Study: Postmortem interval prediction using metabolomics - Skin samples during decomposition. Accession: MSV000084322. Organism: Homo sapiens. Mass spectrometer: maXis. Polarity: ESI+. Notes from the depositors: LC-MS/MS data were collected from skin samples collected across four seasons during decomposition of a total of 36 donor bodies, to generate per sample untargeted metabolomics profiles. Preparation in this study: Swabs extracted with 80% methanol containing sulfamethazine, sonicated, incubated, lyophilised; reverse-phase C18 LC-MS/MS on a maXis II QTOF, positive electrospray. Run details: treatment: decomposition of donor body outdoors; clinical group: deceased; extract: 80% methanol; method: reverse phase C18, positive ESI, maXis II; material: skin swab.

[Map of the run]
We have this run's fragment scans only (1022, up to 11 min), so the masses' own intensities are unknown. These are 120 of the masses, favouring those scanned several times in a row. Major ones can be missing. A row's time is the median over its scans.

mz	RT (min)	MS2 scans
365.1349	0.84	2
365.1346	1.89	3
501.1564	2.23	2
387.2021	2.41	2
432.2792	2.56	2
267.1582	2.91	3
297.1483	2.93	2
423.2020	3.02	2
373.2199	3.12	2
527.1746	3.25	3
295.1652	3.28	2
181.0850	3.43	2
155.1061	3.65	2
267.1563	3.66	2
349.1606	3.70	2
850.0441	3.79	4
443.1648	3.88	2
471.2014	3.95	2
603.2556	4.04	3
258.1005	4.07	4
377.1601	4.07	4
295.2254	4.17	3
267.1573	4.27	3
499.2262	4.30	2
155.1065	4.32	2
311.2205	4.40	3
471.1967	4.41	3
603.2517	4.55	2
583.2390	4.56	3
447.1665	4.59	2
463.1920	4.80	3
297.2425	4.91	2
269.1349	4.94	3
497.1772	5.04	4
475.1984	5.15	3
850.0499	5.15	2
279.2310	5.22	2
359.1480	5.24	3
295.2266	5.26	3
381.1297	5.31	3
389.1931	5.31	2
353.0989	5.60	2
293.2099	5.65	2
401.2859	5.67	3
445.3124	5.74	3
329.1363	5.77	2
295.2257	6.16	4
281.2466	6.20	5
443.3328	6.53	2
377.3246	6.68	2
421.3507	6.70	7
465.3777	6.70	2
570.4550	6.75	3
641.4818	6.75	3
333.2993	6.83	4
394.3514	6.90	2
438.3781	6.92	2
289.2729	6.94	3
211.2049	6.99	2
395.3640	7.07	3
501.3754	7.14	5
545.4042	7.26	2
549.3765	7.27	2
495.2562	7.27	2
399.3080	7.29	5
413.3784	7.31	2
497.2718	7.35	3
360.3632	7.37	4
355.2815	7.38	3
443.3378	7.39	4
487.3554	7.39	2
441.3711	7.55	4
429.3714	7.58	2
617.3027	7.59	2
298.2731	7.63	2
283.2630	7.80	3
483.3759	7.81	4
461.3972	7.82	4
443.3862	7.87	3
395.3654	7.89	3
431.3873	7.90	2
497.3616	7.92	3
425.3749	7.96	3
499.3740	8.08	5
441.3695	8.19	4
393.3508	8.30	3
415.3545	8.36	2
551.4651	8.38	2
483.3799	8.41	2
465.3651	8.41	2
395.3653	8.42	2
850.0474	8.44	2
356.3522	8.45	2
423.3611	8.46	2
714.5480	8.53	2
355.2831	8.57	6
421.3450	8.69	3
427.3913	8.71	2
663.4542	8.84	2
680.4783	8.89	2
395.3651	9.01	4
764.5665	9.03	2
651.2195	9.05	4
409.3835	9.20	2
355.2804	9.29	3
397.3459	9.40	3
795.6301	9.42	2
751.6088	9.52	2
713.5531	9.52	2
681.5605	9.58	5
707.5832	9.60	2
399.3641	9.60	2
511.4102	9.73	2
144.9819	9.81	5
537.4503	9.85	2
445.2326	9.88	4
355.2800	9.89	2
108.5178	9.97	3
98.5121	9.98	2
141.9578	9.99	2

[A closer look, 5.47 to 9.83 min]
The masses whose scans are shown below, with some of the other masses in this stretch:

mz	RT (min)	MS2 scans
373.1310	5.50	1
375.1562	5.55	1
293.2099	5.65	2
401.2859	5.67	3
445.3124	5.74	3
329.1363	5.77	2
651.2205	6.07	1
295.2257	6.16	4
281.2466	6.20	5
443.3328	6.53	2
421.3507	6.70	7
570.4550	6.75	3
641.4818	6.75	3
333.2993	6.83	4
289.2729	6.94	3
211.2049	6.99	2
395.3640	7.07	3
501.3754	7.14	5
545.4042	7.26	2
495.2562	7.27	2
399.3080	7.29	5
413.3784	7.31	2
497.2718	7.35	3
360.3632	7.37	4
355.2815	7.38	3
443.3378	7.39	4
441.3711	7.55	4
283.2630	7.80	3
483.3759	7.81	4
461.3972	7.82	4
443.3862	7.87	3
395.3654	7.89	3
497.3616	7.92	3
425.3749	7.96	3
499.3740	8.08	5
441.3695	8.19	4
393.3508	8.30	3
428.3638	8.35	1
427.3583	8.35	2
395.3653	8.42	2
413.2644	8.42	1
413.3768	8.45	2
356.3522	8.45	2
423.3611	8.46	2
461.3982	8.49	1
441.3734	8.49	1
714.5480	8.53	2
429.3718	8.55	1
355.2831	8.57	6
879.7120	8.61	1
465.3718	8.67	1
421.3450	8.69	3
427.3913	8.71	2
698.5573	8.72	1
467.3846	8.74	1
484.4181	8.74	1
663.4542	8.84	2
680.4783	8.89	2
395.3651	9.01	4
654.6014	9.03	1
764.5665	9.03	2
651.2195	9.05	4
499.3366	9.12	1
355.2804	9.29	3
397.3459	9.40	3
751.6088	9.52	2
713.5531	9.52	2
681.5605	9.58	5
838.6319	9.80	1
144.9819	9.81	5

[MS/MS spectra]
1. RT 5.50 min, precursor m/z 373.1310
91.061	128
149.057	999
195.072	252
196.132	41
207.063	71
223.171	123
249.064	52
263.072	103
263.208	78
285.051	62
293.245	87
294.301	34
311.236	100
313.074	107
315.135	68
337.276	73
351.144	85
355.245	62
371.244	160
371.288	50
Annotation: No formula scored well. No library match.

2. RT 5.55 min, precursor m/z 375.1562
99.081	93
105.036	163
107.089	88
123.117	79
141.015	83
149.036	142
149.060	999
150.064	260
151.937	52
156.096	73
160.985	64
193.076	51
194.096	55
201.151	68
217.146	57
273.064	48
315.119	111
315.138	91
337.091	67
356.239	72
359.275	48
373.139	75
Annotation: Fragments with one fitting formula: 123.117 C9H15+. No formula scored well. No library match.

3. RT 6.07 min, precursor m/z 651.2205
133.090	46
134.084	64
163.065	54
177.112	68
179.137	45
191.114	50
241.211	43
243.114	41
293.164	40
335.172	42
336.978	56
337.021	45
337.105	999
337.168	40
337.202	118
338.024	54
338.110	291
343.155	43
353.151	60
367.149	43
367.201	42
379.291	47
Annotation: The ion is C36H36NaO10+. This scan alone may not settle the call. (p = 0.93).
Annotated peaks: m/z 367.201 C25H28NaO+

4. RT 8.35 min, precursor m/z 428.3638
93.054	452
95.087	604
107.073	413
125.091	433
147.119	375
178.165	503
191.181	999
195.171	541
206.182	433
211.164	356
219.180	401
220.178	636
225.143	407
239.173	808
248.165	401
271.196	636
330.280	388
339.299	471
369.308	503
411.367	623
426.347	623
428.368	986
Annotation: Fragments with one fitting formula: 95.087 C7H11+, 93.054 C3H9O3+. No formula scored well. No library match.

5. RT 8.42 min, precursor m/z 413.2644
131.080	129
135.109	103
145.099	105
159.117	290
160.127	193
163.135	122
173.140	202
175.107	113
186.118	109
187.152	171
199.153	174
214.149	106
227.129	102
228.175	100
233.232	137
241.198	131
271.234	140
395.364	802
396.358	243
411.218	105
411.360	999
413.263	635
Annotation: Ion formula probably C24H38NaO4+. This scan alone may not settle the call. Much of the strong signal is not assigned to this ion.

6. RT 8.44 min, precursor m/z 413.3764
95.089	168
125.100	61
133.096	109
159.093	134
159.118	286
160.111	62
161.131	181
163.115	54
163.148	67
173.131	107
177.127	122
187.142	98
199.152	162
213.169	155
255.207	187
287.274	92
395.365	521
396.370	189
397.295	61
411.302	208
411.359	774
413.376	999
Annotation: The ion is C29H49O+.

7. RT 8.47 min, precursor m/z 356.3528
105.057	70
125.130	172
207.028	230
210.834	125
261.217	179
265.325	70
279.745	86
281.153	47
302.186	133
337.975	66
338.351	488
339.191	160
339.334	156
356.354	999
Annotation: Ion formula probably C22H46NO2+. This scan alone may not settle the call.

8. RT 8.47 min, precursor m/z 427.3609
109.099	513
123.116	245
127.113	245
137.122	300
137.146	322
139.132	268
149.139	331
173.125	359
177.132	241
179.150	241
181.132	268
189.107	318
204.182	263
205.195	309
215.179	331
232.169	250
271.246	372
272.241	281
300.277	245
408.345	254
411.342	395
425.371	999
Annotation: Ion formula probably C29H47O2+. This scan alone may not settle the call. Much of the strong signal is not assigned to this ion.

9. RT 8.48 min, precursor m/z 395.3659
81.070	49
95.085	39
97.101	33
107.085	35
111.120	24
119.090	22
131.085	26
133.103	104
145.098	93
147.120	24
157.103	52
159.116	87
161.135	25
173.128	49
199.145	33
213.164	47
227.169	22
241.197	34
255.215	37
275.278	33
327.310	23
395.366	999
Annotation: Ion formula probably C29H47+. This scan alone may not settle the call.

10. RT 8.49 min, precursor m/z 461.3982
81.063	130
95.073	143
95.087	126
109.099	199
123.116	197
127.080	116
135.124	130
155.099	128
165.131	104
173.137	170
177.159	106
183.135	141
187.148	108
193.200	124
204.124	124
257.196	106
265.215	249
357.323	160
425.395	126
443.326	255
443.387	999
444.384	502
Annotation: Ion formula probably C30H53O3+. Much of the strong signal is not assigned to this ion.

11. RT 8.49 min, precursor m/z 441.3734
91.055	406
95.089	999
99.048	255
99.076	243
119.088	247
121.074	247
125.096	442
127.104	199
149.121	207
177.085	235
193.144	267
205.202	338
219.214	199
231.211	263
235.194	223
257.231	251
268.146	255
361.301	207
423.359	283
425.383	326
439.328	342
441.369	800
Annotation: Ion formula probably C30H49O2+. This scan alone may not settle the call. Much of the strong signal is not assigned to this ion.

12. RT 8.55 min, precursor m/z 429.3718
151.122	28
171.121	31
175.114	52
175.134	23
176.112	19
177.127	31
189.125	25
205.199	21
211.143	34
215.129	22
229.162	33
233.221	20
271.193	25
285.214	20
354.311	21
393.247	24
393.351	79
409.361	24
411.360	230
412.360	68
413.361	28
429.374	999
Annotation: Ion formula probably C29H49O2+.

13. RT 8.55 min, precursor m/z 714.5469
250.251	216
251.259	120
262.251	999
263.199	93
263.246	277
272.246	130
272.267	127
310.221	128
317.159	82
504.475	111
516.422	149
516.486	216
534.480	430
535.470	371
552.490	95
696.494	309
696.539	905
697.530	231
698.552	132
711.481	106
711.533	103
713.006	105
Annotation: Tentatively the lipid HexCer 34:2;O3 (C40H75NO9, [M+H]+). (p = 0.57).
Annotated peaks: m/z 250.251 C17H32N+; m/z 262.251 C18H32N+; m/z 263.199 C17H27O2+; m/z 310.221 C14H32NO6+; m/z 317.159 C15H25O7+; m/z 504.475 C33H62NO2+; m/z 516.422 C29H58NO6+; m/z 535.470 C34H63O4+; m/z 696.539 C40H74NO8+ loss of H2O; m/z 697.530 C40H73O9+ loss of NH3

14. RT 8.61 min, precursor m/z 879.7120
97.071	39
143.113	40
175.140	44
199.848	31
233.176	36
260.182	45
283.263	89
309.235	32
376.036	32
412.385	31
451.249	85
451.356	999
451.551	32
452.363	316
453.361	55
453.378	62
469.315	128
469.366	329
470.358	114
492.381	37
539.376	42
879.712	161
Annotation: Ion formula probably C58H96NaO4+. This scan alone may not settle the call. (p = 0.85).
Ranked candidates for C29H48O2 [2M+Na]+: CCC(CCC(C)C1CCC2C3C(=O)C=C4CC(O)CCC4(C)C3CCC12C)C(C)C: 20%; 6alpha-hydroxystigmast-4-en-3-one, CCC(CCC(C)C1CCC2C3CC(O)C4=CC(=O)CCC4(C)C3CCC12C)C(C)C: 13%; CC(C)CCCC(C)C1CCC2(C)C3=C(CCC12C)C1(C)CCC(O)C(C)C1CC3=O: 3%; none of these: 64%
Annotated peaks: m/z 283.263 C18H35O2+; m/z 469.315 C33H41O2+; m/z 879.712 precursor

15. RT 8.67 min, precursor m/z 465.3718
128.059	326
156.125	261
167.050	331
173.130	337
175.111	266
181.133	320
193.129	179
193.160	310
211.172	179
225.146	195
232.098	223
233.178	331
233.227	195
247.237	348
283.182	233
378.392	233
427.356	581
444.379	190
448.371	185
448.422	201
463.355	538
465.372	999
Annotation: Ion formula probably C30H50NaO2+. Another ion of the same compound would help confirm this.

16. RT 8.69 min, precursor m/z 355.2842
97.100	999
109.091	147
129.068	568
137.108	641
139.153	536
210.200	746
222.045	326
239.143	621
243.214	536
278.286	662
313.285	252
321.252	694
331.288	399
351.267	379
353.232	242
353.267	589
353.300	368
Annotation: Fragments with one fitting formula: 137.108 C8H13N2+, 97.100 C7H13+. No formula scored well. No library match.

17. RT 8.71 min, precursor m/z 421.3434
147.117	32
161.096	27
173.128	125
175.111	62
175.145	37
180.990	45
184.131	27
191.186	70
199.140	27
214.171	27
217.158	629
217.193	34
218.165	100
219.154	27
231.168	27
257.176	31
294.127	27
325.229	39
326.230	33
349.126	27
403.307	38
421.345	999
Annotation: Ion formula probably C30H45O+. This scan alone may not settle the call. (p = 0.89).
Annotated peaks: m/z 147.117 C11H15+; m/z 161.096 C11H13O+; m/z 175.111 C12H15O+; m/z 217.158 C15H21O+; m/z 217.193 C16H25+; m/z 421.345 precursor

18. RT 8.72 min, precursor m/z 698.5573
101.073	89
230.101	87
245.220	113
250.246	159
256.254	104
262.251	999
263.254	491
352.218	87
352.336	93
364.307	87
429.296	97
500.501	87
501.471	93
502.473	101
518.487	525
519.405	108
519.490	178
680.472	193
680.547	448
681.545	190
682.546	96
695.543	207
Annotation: Likely the lipid HexCer 34:2;O2 (C40H75NO8, [M+H]+). (p = 0.79).
Annotated peaks: m/z 230.101 C10H16NO5+; m/z 262.251 C18H32N+; m/z 364.307 C19H42NO5+; m/z 500.501 C31H66NO3+; m/z 501.471 C34H61O2+; m/z 680.547 C40H74NO7+ loss of H2O

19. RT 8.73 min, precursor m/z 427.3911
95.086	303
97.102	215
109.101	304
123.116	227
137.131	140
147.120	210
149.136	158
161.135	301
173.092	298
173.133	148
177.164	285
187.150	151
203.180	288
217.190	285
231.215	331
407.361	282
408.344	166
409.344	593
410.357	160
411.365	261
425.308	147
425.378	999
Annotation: The ion is C30H51O+.

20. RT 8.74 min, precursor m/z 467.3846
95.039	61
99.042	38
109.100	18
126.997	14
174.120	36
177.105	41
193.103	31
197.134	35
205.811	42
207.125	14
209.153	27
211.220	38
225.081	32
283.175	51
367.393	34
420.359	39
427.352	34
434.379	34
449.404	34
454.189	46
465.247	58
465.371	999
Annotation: The ion is C30H52NaO2+. Another ion of the same compound would help confirm this.

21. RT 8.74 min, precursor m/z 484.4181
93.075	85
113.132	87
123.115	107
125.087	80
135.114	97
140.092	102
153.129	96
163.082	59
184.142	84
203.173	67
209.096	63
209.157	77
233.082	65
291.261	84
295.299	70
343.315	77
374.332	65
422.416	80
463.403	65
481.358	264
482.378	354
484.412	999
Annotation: Ion formula probably C32H54NO2+. Another ion of the same compound would help confirm this.

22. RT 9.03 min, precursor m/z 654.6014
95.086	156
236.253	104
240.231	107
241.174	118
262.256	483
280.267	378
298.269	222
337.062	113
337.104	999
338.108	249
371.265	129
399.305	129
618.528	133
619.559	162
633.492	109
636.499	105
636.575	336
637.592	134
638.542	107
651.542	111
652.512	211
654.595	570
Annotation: Ion formula probably C40H80NO5+.

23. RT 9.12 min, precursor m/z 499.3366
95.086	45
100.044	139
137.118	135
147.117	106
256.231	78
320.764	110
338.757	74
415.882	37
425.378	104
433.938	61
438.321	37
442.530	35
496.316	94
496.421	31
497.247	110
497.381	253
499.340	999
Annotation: Fragments with one fitting formula: 147.117 C11H15+, 95.086 C7H11+. No formula scored well. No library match.

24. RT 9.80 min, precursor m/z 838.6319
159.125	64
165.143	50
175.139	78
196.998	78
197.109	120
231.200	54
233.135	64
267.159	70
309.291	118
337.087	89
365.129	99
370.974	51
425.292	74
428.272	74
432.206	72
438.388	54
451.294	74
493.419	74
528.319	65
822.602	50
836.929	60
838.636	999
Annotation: Ion formula probably C46H89NNaO10+. Another ion of the same compound would help confirm this.

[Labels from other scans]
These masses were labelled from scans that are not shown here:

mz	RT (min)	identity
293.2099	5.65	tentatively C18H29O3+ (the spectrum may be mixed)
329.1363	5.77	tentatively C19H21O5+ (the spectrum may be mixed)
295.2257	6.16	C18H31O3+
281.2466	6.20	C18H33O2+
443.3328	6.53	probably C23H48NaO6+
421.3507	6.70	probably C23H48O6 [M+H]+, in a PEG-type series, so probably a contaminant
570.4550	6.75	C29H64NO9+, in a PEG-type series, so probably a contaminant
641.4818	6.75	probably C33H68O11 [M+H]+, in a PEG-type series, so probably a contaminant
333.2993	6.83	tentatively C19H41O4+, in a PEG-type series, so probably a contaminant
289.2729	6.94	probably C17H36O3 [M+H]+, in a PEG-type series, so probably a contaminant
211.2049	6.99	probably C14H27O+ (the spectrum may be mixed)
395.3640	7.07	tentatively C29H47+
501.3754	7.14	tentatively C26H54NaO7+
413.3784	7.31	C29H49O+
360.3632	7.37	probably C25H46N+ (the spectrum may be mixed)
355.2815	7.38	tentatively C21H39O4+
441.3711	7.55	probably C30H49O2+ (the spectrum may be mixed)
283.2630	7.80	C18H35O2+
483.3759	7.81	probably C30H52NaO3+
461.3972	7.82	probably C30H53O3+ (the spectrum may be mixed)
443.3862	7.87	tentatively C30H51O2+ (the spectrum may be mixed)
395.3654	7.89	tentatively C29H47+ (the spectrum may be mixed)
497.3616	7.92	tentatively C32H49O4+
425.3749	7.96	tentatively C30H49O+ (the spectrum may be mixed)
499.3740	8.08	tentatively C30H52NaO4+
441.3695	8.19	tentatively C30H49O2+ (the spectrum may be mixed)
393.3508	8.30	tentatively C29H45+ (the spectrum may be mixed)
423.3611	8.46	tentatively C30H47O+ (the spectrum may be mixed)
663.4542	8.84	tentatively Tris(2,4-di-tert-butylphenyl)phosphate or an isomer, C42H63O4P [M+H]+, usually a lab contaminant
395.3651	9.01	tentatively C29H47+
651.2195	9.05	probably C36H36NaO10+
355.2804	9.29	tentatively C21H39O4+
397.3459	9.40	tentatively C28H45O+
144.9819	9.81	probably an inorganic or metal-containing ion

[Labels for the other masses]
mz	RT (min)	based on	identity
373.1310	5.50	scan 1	not assigned
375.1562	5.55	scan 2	not assigned
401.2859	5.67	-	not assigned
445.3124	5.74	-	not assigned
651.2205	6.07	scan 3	probably C36H36NaO10+
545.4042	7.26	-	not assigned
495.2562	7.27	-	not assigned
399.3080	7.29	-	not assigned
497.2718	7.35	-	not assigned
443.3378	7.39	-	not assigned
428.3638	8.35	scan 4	not assigned
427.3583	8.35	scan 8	tentatively C29H47O2+ (the spectrum may be mixed)
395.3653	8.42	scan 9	tentatively C29H47+
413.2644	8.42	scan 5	tentatively C24H38NaO4+ (the spectrum may be mixed)
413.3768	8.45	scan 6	probably C29H49O+
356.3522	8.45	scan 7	tentatively C22H46NO2+
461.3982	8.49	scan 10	tentatively C30H53O3+ (the spectrum may be mixed)
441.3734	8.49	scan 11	tentatively C30H49O2+ (the spectrum may be mixed)
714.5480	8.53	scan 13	tentatively HexCer 34:2;O3, C40H75NO9 [M+H]+
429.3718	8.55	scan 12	tentatively C29H49O2+
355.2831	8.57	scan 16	not assigned
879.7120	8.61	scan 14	tentatively C58H96NaO4+
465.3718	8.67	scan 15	tentatively C30H50NaO2+
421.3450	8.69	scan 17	tentatively C30H45O+
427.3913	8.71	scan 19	probably C30H51O+
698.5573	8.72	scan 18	likely HexCer 34:2;O2, C40H75NO8 [M+H]+
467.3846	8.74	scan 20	probably C30H52NaO2+
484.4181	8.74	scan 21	tentatively C32H54NO2+
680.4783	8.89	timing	probably [M+NH4]+ of the molecule that gives 663.4542 (tentatively Tris(2,4-di-tert-butylphenyl)phosphate or an isomer), usually a lab contaminant
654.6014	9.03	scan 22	tentatively C40H80NO5+
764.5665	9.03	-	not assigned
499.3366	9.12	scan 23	not assigned
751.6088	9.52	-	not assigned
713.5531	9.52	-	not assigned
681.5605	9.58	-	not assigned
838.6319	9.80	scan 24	tentatively C46H89NNaO10+

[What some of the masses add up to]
- At 8.84 min, 2 masses probably come from one molecule, tentatively Tris(2,4-di-tert-butylphenyl)phosphate or an isomer (C42H63O4P), usually a lab contaminant: 663.4542 [M+H]+ and 680.4783 [M+NH4]+.